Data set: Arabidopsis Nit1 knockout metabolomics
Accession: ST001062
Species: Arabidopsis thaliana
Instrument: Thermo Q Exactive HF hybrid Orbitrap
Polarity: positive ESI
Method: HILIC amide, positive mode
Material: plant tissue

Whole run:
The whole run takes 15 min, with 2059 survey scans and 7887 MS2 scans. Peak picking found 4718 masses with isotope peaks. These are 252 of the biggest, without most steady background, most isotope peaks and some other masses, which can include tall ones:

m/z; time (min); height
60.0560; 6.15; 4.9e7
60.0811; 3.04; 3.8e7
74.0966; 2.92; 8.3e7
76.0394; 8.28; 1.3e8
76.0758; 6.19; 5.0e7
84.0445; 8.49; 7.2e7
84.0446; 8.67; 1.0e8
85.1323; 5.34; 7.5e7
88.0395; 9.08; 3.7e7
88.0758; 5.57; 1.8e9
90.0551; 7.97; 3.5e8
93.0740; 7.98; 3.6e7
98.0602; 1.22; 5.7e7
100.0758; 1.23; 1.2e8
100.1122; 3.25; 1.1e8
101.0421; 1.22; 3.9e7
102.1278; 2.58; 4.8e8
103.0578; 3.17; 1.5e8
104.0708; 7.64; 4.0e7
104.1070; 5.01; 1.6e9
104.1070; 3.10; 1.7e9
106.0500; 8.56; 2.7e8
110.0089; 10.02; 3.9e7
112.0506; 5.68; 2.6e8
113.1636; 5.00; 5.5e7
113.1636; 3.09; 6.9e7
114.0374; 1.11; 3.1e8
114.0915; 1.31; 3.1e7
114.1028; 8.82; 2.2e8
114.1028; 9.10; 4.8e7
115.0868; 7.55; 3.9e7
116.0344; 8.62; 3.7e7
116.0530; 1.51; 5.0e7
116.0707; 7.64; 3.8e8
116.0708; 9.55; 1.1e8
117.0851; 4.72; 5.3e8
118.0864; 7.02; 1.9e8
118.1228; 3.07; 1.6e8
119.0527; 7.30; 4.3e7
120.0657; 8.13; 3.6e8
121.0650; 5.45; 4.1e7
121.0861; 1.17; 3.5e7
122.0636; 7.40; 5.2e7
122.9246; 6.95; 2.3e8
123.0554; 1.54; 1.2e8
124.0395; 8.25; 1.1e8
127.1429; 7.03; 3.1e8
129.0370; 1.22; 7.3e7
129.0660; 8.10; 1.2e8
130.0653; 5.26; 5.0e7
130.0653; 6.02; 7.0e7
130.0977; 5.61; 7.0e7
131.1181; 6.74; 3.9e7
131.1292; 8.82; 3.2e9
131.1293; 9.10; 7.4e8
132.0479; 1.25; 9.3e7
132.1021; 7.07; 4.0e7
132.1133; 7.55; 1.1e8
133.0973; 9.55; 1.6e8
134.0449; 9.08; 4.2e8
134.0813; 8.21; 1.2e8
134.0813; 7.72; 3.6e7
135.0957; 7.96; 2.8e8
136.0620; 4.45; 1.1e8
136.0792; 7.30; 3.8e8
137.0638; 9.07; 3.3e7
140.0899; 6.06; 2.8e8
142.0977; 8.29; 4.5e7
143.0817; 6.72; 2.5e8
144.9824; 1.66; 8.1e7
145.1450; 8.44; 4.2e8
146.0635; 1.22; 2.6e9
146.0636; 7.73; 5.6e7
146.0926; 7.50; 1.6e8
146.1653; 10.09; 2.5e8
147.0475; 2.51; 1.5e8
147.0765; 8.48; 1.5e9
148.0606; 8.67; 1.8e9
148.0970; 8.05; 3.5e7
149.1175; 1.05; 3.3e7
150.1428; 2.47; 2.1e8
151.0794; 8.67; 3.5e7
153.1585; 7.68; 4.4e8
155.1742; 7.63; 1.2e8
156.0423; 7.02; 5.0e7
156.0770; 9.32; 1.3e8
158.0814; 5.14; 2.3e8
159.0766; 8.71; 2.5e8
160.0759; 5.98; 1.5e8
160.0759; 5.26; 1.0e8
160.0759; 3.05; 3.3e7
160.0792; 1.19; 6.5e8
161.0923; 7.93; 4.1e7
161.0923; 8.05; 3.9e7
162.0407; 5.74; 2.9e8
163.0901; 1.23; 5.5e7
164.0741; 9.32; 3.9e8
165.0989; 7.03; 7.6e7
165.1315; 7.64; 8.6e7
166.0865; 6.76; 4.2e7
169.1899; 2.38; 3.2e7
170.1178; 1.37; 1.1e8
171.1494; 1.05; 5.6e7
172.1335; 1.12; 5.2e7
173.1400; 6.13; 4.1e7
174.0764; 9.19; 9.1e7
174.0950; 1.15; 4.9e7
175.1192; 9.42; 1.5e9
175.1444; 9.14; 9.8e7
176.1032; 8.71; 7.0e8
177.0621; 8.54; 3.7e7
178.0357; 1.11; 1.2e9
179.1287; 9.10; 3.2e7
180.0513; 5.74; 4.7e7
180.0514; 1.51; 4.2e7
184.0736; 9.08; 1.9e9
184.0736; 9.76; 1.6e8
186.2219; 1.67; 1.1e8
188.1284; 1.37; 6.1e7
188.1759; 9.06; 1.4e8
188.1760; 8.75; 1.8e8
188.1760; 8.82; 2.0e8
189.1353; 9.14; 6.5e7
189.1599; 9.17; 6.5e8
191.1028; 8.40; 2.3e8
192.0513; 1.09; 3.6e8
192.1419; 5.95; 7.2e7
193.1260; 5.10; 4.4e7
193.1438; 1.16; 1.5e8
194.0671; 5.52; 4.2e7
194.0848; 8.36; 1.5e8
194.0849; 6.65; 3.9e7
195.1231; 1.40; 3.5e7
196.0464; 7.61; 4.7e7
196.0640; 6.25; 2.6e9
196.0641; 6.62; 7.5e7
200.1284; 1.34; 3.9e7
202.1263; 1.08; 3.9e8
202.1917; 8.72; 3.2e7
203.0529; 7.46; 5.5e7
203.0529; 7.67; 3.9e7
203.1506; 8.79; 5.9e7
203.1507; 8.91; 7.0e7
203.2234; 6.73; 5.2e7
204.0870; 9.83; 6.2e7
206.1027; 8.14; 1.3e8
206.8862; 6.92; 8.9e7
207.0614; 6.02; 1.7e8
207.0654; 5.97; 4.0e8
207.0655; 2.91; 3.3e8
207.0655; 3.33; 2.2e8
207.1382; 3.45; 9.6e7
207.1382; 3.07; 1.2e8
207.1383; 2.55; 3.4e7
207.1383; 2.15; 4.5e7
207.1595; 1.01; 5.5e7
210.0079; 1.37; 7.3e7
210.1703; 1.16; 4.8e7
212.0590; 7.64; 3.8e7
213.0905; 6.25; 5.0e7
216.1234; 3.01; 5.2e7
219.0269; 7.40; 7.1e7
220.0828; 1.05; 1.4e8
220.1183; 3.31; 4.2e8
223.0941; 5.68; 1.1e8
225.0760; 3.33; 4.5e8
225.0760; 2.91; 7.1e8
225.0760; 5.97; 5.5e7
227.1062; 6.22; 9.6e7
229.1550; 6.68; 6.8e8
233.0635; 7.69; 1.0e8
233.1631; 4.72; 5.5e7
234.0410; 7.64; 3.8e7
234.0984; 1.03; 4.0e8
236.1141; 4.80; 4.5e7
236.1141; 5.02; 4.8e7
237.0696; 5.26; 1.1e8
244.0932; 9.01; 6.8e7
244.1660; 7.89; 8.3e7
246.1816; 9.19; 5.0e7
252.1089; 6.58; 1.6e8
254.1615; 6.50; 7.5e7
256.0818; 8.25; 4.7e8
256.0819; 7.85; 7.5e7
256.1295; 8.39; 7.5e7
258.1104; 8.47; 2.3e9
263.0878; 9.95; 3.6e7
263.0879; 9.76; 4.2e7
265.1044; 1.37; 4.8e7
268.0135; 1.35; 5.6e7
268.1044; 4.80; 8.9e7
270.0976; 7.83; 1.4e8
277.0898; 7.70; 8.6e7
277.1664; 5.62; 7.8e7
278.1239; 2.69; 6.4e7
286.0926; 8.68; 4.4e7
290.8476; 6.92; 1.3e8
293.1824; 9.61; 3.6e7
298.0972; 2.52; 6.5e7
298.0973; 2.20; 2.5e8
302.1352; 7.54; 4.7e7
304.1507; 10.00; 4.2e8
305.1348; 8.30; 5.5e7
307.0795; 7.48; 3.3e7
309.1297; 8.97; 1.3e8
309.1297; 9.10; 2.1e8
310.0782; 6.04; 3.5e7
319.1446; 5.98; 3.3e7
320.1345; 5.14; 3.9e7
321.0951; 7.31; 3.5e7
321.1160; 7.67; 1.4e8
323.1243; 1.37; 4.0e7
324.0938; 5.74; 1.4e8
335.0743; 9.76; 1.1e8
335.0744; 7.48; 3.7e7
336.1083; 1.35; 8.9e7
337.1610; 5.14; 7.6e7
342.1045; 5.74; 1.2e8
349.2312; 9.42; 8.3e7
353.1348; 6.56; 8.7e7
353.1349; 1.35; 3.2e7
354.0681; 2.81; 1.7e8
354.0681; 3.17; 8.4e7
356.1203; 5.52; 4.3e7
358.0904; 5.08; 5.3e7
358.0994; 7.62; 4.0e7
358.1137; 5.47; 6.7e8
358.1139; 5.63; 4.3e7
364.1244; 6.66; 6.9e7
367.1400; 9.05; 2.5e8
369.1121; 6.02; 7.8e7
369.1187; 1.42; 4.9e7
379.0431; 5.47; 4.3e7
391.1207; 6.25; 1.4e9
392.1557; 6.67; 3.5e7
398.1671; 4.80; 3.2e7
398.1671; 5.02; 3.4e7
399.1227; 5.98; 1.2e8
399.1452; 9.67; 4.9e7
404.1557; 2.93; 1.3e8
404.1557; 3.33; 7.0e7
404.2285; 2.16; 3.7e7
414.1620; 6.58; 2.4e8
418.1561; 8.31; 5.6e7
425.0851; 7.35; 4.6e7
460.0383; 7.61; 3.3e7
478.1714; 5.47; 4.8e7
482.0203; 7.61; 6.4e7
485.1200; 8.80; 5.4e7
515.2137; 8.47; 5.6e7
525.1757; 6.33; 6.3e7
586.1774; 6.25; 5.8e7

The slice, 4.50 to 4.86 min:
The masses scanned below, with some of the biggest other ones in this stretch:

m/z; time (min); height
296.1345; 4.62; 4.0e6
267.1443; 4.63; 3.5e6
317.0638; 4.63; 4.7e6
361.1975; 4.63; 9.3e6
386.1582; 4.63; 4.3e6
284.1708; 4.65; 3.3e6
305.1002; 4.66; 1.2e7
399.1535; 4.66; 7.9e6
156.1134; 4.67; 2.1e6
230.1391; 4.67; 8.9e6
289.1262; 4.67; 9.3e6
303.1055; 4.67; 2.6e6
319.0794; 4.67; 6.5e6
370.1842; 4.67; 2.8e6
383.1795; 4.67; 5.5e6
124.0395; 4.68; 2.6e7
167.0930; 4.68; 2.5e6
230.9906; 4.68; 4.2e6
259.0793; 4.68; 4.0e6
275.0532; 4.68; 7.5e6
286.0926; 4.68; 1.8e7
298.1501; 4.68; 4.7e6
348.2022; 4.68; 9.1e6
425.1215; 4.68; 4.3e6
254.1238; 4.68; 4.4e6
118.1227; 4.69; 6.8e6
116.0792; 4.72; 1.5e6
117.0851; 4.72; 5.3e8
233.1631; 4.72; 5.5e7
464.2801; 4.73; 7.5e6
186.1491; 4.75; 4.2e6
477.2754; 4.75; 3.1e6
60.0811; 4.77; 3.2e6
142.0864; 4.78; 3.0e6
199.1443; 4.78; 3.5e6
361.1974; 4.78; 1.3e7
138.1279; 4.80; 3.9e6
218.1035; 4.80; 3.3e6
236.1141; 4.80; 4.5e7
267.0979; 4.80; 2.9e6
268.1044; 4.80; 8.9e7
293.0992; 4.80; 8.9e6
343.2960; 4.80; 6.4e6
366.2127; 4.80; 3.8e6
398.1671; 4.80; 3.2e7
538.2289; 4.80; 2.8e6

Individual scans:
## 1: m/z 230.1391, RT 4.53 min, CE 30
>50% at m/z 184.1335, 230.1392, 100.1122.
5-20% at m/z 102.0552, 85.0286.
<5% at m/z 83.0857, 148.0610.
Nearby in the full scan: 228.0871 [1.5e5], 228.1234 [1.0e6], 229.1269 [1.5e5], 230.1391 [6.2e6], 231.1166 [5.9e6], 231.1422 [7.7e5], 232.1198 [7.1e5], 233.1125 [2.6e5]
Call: Tentatively 2-(cyclohexylamino)pentanedioic acid, O=C(O)CCC(NC1CCCCC1)C(=O)O (C11H19NO4, [M+H]+). Estimated probability 0.61.
Assigned peaks: m/z 85.0286 C4H5O2+ | m/z 100.1122 C6H14N+ | m/z 102.0552 C4H8NO2+ | m/z 184.1335 C10H18NO2+ (CH2O2 lost) | m/z 230.1392 C11H20NO4+ (precursor)
Structure candidates for C11H19NO4 [M+H]+, most likely first: 2-(cyclohexylamino)pentanedioic acid, O=C(O)CCC(NC1CCCCC1)C(=O)O (0.61) | something else (0.39)

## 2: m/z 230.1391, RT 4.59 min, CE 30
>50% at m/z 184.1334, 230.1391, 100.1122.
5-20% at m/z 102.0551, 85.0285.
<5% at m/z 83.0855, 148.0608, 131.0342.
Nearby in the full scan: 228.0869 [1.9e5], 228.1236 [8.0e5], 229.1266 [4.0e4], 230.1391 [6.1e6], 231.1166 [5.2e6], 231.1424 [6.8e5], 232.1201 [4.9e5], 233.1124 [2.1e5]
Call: Tentatively 2-(cyclohexylamino)pentanedioic acid, O=C(O)CCC(NC1CCCCC1)C(=O)O (C11H19NO4, [M+H]+). Estimated probability 0.61.
Assigned peaks: m/z 83.0855 C6H11+ | m/z 85.0285 C4H5O2+ | m/z 100.1122 C6H14N+ | m/z 102.0551 C4H8NO2+ | m/z 184.1334 C10H18NO2+ (CH2O2 lost) | m/z 230.1391 C11H20NO4+ (precursor)
Structure candidates for C11H19NO4 [M+H]+, most likely first: 2-(cyclohexylamino)pentanedioic acid, O=C(O)CCC(NC1CCCCC1)C(=O)O (0.61) | something else (0.39)

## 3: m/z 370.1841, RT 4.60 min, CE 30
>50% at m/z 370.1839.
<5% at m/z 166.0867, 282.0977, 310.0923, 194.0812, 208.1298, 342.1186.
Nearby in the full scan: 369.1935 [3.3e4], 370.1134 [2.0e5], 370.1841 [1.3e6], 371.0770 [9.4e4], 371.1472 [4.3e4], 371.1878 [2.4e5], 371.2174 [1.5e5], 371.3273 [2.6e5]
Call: C16H29NNaO7+; most likely C16H29NO7 as [M+Na]+. No structure assigned. Estimated probability 0.85. Class: Fatty Acyls. This ion alone may not settle the call.
Assigned peaks: m/z 166.0867 C9H12NO2+ | m/z 194.0812 C10H12NO3+ | m/z 370.1839 C16H29NNaO7+ (precursor)

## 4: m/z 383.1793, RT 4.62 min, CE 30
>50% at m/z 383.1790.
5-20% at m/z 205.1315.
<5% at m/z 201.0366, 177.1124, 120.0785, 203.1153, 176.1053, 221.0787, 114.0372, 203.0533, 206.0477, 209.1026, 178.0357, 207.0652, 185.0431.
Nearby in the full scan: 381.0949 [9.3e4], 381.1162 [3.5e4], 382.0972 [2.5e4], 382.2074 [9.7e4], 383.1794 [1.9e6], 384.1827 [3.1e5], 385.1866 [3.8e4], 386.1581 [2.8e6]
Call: C16H28N2NaO7+; most likely C16H28N2O7 as [M+Na]+. No structure assigned. This ion alone may not settle the call. Estimated probability 0.89.
Assigned peaks: m/z 120.0785 C6H11NNa+ | m/z 176.1053 C9H15NNaO+ | m/z 177.1124 C8H17O4+ | m/z 178.0357 C5H8NO6+ | m/z 201.0366 C6H10NaO6+ | m/z 203.0533 C6H12NaO6+ | m/z 203.1153 C10H16N2NaO+ | m/z 205.1315 C10H18N2NaO+ | m/z 209.1026 C8H17O6+ | m/z 221.0787 C10H14NaO4+ | m/z 383.1790 C16H28N2NaO7+ (precursor)

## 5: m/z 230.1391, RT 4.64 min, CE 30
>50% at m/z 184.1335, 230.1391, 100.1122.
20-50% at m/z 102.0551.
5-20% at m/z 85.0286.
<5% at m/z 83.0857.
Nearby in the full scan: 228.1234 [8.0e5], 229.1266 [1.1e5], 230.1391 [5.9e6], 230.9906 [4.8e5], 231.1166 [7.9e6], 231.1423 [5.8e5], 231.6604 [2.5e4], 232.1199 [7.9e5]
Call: Tentatively 2-(cyclohexylamino)pentanedioic acid, O=C(O)CCC(NC1CCCCC1)C(=O)O (C11H19NO4, [M+H]+). Estimated probability 0.61.
Assigned peaks: m/z 83.0857 C6H11+ | m/z 85.0286 C4H5O2+ | m/z 100.1122 C6H14N+ | m/z 102.0551 C4H8NO2+ | m/z 184.1335 C10H18NO2+ (CH2O2 lost) | m/z 230.1391 C11H20NO4+ (precursor)
Structure candidates for C11H19NO4 [M+H]+, most likely first: 2-(cyclohexylamino)pentanedioic acid, O=C(O)CCC(NC1CCCCC1)C(=O)O (0.61) | something else (0.39)

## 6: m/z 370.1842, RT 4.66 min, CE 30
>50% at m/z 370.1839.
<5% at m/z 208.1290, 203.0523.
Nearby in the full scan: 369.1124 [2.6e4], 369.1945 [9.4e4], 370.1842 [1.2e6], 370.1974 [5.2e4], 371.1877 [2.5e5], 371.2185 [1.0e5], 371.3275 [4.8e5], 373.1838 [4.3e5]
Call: The ion is C16H29NNaO7+. This ion alone may not settle the call.

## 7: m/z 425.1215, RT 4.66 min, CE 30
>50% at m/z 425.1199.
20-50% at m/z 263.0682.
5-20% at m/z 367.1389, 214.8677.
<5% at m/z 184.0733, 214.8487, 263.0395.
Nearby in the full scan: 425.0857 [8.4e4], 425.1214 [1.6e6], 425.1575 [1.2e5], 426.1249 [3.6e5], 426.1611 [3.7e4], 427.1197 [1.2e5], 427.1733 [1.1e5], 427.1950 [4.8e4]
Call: Ion formula probably C21H22NaO8+. A better scan would help confirm this. Estimated probability 0.72.
Assigned peaks: m/z 263.0682 C15H12NaO3+ | m/z 425.1199 C21H22NaO8+ (precursor)

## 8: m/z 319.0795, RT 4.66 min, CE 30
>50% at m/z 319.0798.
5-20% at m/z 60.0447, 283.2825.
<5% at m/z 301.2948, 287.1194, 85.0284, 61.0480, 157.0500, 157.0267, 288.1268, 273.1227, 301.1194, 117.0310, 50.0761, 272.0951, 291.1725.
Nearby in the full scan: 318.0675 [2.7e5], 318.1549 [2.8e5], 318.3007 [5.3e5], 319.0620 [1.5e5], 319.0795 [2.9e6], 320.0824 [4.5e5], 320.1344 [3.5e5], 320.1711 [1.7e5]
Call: The ion is C11H20KO8+. This ion alone may not settle the call.

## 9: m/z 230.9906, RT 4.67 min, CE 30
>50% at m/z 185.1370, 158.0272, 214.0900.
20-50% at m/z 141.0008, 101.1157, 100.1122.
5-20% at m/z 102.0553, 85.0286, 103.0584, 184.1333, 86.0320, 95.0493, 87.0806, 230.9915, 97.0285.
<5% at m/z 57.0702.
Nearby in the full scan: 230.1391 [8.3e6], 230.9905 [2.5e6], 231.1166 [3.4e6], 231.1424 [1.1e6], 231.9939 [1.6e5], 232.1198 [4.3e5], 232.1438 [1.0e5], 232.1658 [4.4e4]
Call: No formula scored well. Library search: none. The spectrum may be mixed.

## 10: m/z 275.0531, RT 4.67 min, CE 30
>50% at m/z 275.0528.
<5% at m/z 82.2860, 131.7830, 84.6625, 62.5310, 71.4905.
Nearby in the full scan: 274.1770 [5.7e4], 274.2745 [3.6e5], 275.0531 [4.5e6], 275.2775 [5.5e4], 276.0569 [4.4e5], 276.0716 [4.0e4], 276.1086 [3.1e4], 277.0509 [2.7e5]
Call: The ion is C9H16KO7+. This ion alone may not settle the call.

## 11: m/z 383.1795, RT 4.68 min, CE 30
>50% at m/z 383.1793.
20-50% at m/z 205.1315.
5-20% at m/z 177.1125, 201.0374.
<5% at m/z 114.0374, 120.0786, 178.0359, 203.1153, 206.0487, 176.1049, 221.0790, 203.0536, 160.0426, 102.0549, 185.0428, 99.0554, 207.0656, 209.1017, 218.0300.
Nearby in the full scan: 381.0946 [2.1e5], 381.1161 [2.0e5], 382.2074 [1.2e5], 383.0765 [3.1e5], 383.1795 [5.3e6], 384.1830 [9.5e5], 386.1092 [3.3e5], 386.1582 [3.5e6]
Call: C16H28N2NaO7+; most likely C16H28N2O7 as [M+Na]+. No structure assigned. This ion alone may not settle the call. Estimated probability 0.89.
Assigned peaks: m/z 99.0554 C4H7N2O+ | m/z 102.0549 C4H8NO2+ | m/z 120.0786 C6H11NNa+ | m/z 176.1049 C9H15NNaO+ | m/z 177.1125 C8H17O4+ | m/z 178.0359 C6H7N2NaO3+• | m/z 185.0428 C6H10NaO5+ | m/z 201.0374 C6H10NaO6+ | m/z 203.0536 C6H12NaO6+ | m/z 203.1153 C10H16N2NaO+ | m/z 205.1315 C10H18N2NaO+ | m/z 207.0656 C11H11O4+ | m/z 209.1017 C8H17O6+ | m/z 221.0790 C10H14NaO4+ | m/z 383.1793 C16H28N2NaO7+ (precursor)

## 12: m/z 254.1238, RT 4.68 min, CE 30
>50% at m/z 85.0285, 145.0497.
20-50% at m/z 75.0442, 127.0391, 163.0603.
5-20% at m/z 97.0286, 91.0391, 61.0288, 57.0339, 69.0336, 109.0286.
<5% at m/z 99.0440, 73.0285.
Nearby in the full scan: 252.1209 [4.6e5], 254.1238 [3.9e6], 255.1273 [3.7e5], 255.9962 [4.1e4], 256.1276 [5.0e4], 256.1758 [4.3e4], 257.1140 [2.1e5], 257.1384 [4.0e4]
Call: Elutes with scan 10, and the two masses fit one molecule, C9H16O7, as [M+K]+ there and [M+NH4]+ here. That would make the ion C9H20NO7+.
Assigned peaks: m/z 57.0339 C3H5O+ | m/z 61.0288 C2H5O2+ | m/z 69.0336 C4H5O+ | m/z 73.0285 C3H5O2+ | m/z 75.0442 C3H7O2+ | m/z 85.0285 C4H5O2+ | m/z 91.0391 C3H7O3+ | m/z 97.0286 C5H5O2+ | m/z 99.0440 C5H7O2+ | m/z 109.0286 C6H5O2+ | m/z 127.0391 C6H7O3+ | m/z 145.0497 C6H9O4+ | m/z 163.0603 C6H11O5+ (C3H9NO2 lost)
Structure candidates for C9H16O7 [M+NH4]+, most likely first: CC(=O)COC1OC(CO)C(O)C(O)C1O (0.14) | 2-(hydroxymethyl)-6-(oxiran-2-ylmethoxy)oxane-3,4,5-triol, OCC1OC(OCC2CO2)C(O)C(O)C1O (0.08) | COC1COC2C(O1)OC(CO)C(O)C2O (0.03) | something else (0.75)

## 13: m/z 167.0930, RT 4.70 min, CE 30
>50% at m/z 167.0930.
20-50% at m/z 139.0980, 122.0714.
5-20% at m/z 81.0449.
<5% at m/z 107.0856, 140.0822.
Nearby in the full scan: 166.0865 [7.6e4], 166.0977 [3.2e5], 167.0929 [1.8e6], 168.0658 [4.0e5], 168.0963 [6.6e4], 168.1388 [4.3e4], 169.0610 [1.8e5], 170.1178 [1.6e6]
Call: The ion is C7H11N4O+. Estimated probability 1.00.
Assigned peaks: m/z 81.0449 C4H5N2+ (C3H6N2O lost) | m/z 122.0714 C6H8N3+ (CH3NO lost) | m/z 139.0980 C6H11N4+ (CO lost) | m/z 167.0930 C7H11N4O+ (precursor)

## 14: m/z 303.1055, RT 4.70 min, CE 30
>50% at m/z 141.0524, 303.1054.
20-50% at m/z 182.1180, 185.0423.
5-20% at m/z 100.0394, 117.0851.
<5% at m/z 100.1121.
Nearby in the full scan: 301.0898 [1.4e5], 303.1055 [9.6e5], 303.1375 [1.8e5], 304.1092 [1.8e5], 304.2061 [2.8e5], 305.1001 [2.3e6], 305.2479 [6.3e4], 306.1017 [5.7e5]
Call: Comes out with scan 8, and together they fit one molecule, C11H20O8, as [M+K]+ there and [M+Na]+ here. The ion is then C11H20NaO8+.
Assigned peaks: m/z 141.0524 C5H10NaO3+ | m/z 185.0423 C6H10NaO5+ | m/z 303.1054 C11H20NaO8+ (precursor)

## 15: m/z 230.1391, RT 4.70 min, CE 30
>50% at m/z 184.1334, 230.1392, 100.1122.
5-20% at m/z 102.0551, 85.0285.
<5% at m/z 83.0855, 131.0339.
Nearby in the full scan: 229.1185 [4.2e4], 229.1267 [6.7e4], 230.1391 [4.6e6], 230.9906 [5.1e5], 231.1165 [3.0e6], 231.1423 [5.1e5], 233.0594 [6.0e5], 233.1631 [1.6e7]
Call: Tentatively 2-(cyclohexylamino)pentanedioic acid, O=C(O)CCC(NC1CCCCC1)C(=O)O (C11H19NO4, [M+H]+). Estimated probability 0.61.
Assigned peaks: m/z 83.0855 C6H11+ | m/z 85.0285 C4H5O2+ | m/z 100.1122 C6H14N+ | m/z 102.0551 C4H8NO2+ | m/z 184.1334 C10H18NO2+ (CH2O2 lost) | m/z 230.1392 C11H20NO4+ (precursor)
Structure candidates for C11H19NO4 [M+H]+, most likely first: 2-(cyclohexylamino)pentanedioic acid, O=C(O)CCC(NC1CCCCC1)C(=O)O (0.61) | something else (0.39)

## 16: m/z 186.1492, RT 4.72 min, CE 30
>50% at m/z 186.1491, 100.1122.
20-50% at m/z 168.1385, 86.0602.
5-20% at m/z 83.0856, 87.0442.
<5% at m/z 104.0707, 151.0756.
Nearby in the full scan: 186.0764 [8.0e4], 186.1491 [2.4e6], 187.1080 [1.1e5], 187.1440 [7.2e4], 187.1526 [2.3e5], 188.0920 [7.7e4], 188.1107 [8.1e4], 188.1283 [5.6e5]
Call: The ion is C10H20NO2+. Estimated probability 1.00.
Assigned peaks: m/z 83.0856 C6H11+ | m/z 86.0602 C4H8NO+ | m/z 87.0442 C4H7O2+ (C6H13N lost) | m/z 100.1122 C6H14N+ (C4H6O2 lost) | m/z 104.0707 C4H10NO2+ (C6H10 lost) | m/z 168.1385 C10H18NO+ (H2O lost) | m/z 186.1491 C10H20NO2+ (precursor)

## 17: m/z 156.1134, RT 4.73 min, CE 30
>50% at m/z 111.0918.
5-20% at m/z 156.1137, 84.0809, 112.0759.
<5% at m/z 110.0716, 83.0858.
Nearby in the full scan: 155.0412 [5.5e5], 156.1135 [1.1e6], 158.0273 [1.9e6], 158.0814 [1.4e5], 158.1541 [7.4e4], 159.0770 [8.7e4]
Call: C7H14N3O+; most likely C7H13N3O as [M+H]+. No structure assigned. Estimated probability 0.72. Class: Carboxylic acids and derivatives.
Assigned peaks: m/z 84.0809 C5H10N+ (C2H4N2O lost) | m/z 110.0716 C5H8N3+ (C2H6O lost) | m/z 111.0918 C6H11N2+ (CH3NO lost) | m/z 112.0759 C6H10NO+ (CH4N2 lost) | m/z 156.1137 C7H14N3O+ (precursor)

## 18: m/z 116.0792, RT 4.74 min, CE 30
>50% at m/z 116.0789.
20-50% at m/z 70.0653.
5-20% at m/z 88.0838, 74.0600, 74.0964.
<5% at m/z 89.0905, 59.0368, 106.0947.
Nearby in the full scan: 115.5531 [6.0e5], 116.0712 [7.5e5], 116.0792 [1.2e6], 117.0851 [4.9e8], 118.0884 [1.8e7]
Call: Mass differences fit CO to 88.0838. No formula scored well. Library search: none.

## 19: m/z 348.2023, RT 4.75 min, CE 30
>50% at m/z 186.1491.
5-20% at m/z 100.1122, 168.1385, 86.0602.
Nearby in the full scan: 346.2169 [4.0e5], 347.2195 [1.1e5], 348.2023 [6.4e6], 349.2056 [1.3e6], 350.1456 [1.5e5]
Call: Comes out with scan 3, and the two masses fit one molecule, C16H29NO7, as [M+Na]+ there and [M+H]+ here. The ion is then C16H30NO7+.
Assigned peaks: m/z 86.0602 C4H8NO+ | m/z 100.1122 C6H14N+ | m/z 168.1385 C10H18NO+ | m/z 186.1491 C10H20NO2+

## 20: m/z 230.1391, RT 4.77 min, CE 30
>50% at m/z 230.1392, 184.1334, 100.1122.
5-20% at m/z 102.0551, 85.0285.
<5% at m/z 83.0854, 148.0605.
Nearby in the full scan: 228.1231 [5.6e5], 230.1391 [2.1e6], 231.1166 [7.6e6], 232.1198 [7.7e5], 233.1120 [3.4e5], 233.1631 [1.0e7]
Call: Tentatively 2-(cyclohexylamino)pentanedioic acid, O=C(O)CCC(NC1CCCCC1)C(=O)O (C11H19NO4, [M+H]+). Estimated probability 0.61.
Assigned peaks: m/z 85.0285 C4H5O2+ | m/z 100.1122 C6H14N+ | m/z 102.0551 C4H8NO2+ | m/z 184.1334 C10H18NO2+ (CH2O2 lost) | m/z 230.1392 C11H20NO4+ (precursor)
Structure candidates for C11H19NO4 [M+H]+, most likely first: 2-(cyclohexylamino)pentanedioic acid, O=C(O)CCC(NC1CCCCC1)C(=O)O (0.61) | something else (0.39)

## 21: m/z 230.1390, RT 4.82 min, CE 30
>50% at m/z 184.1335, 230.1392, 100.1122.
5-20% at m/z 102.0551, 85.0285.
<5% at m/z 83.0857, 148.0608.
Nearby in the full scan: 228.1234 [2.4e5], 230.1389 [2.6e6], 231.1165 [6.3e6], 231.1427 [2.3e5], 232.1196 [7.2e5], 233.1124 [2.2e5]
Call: Tentatively 2-(cyclohexylamino)pentanedioic acid, O=C(O)CCC(NC1CCCCC1)C(=O)O (C11H19NO4, [M+H]+). Estimated probability 0.61.
Assigned peaks: m/z 83.0857 C6H11+ | m/z 85.0285 C4H5O2+ | m/z 100.1122 C6H14N+ | m/z 102.0551 C4H8NO2+ | m/z 184.1335 C10H18NO2+ (CH2O2 lost) | m/z 230.1392 C11H20NO4+ (precursor)
Structure candidates for C11H19NO4 [M+H]+, most likely first: 2-(cyclohexylamino)pentanedioic acid, O=C(O)CCC(NC1CCCCC1)C(=O)O (0.61) | something else (0.39)

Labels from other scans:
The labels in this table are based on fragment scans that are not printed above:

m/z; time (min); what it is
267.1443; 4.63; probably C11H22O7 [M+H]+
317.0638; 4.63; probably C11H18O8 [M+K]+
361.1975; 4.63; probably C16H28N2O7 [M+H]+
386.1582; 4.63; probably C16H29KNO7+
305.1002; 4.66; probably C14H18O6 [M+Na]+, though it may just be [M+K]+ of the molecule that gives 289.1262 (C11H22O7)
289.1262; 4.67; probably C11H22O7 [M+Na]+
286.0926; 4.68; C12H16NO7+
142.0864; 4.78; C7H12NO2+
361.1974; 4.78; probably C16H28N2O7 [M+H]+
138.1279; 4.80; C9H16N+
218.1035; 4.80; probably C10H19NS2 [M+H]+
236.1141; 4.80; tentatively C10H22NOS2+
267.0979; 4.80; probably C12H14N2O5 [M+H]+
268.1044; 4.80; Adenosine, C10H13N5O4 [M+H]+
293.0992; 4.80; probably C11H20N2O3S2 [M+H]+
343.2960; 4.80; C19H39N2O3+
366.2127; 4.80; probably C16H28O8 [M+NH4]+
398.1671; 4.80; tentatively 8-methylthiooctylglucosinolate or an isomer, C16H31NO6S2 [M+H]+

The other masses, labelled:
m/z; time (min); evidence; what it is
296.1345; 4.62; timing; probably [M+NH4]+ of the molecule that gives 317.0638 (C11H18O8)
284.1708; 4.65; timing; probably [M+NH4]+ of the molecule that gives 289.1262 (C11H22O7)
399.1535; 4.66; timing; probably [M+K]+ of the molecule that gives 383.1795 (C16H28N2O7)
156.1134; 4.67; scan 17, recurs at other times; probably C7H13N3O [M+H]+ (perhaps background, or a peak's tail)
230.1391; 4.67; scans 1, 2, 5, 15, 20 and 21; tentatively 2-(cyclohexylamino)pentanedioic acid, C11H19NO4 [M+H]+
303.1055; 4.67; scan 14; probably C11H20O8 [M+Na]+
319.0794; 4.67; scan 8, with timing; probably [M+K]+ of the molecule that gives 303.1055 (C11H20O8)
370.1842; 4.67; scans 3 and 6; probably C16H29NO7 [M+Na]+
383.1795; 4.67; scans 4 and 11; probably C16H28N2O7 [M+Na]+
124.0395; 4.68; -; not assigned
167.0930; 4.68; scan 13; C7H11N4O+
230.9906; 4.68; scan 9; not assigned
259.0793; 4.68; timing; probably [M+Na]+ of the molecule that gives 254.1238 (C9H16O7)
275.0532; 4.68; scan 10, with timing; probably [M+K]+ of the molecule that gives 254.1238 (C9H16O7)
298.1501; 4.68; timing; probably [M+NH4]+ of the molecule that gives 303.1055 (C11H20O8)
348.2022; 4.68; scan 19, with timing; probably [M+H]+ of the molecule that gives 370.1842 (C16H29NO7)
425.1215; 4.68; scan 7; tentatively C21H22NaO8+
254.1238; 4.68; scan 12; probably C9H16O7 [M+NH4]+
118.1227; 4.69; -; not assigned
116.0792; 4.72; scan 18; not assigned
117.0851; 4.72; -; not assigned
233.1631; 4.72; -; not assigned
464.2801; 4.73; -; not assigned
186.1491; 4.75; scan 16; C10H20NO2+
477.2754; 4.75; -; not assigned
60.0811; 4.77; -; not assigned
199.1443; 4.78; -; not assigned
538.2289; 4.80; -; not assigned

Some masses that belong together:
- At 4.63 min, 2 masses probably come from one molecule, C11H18O8: 317.0638 [M+K]+ and 296.1345 [M+NH4]+.
- At 4.67 min, 2 masses probably come from one molecule, C16H28N2O7: 383.1795 [M+Na]+ and 399.1535 [M+K]+.
- At 4.67 min, 2 masses probably come from one molecule, C16H29NO7: 370.1842 [M+Na]+ and 348.2022 [M+H]+.
- At 4.67 min, 3 masses probably come from one molecule, C11H20O8: 303.1055 [M+Na]+, 298.1501 [M+NH4]+ and 319.0794 [M+K]+.
- At 4.67 min, 2 masses probably come from one molecule, C11H22O7: 289.1262 [M+Na]+ and 284.1708 [M+NH4]+.
- At 4.68 min, 3 masses probably come from one molecule, C9H16O7: 254.1238 [M+NH4]+, 259.0793 [M+Na]+ and 275.0532 [M+K]+.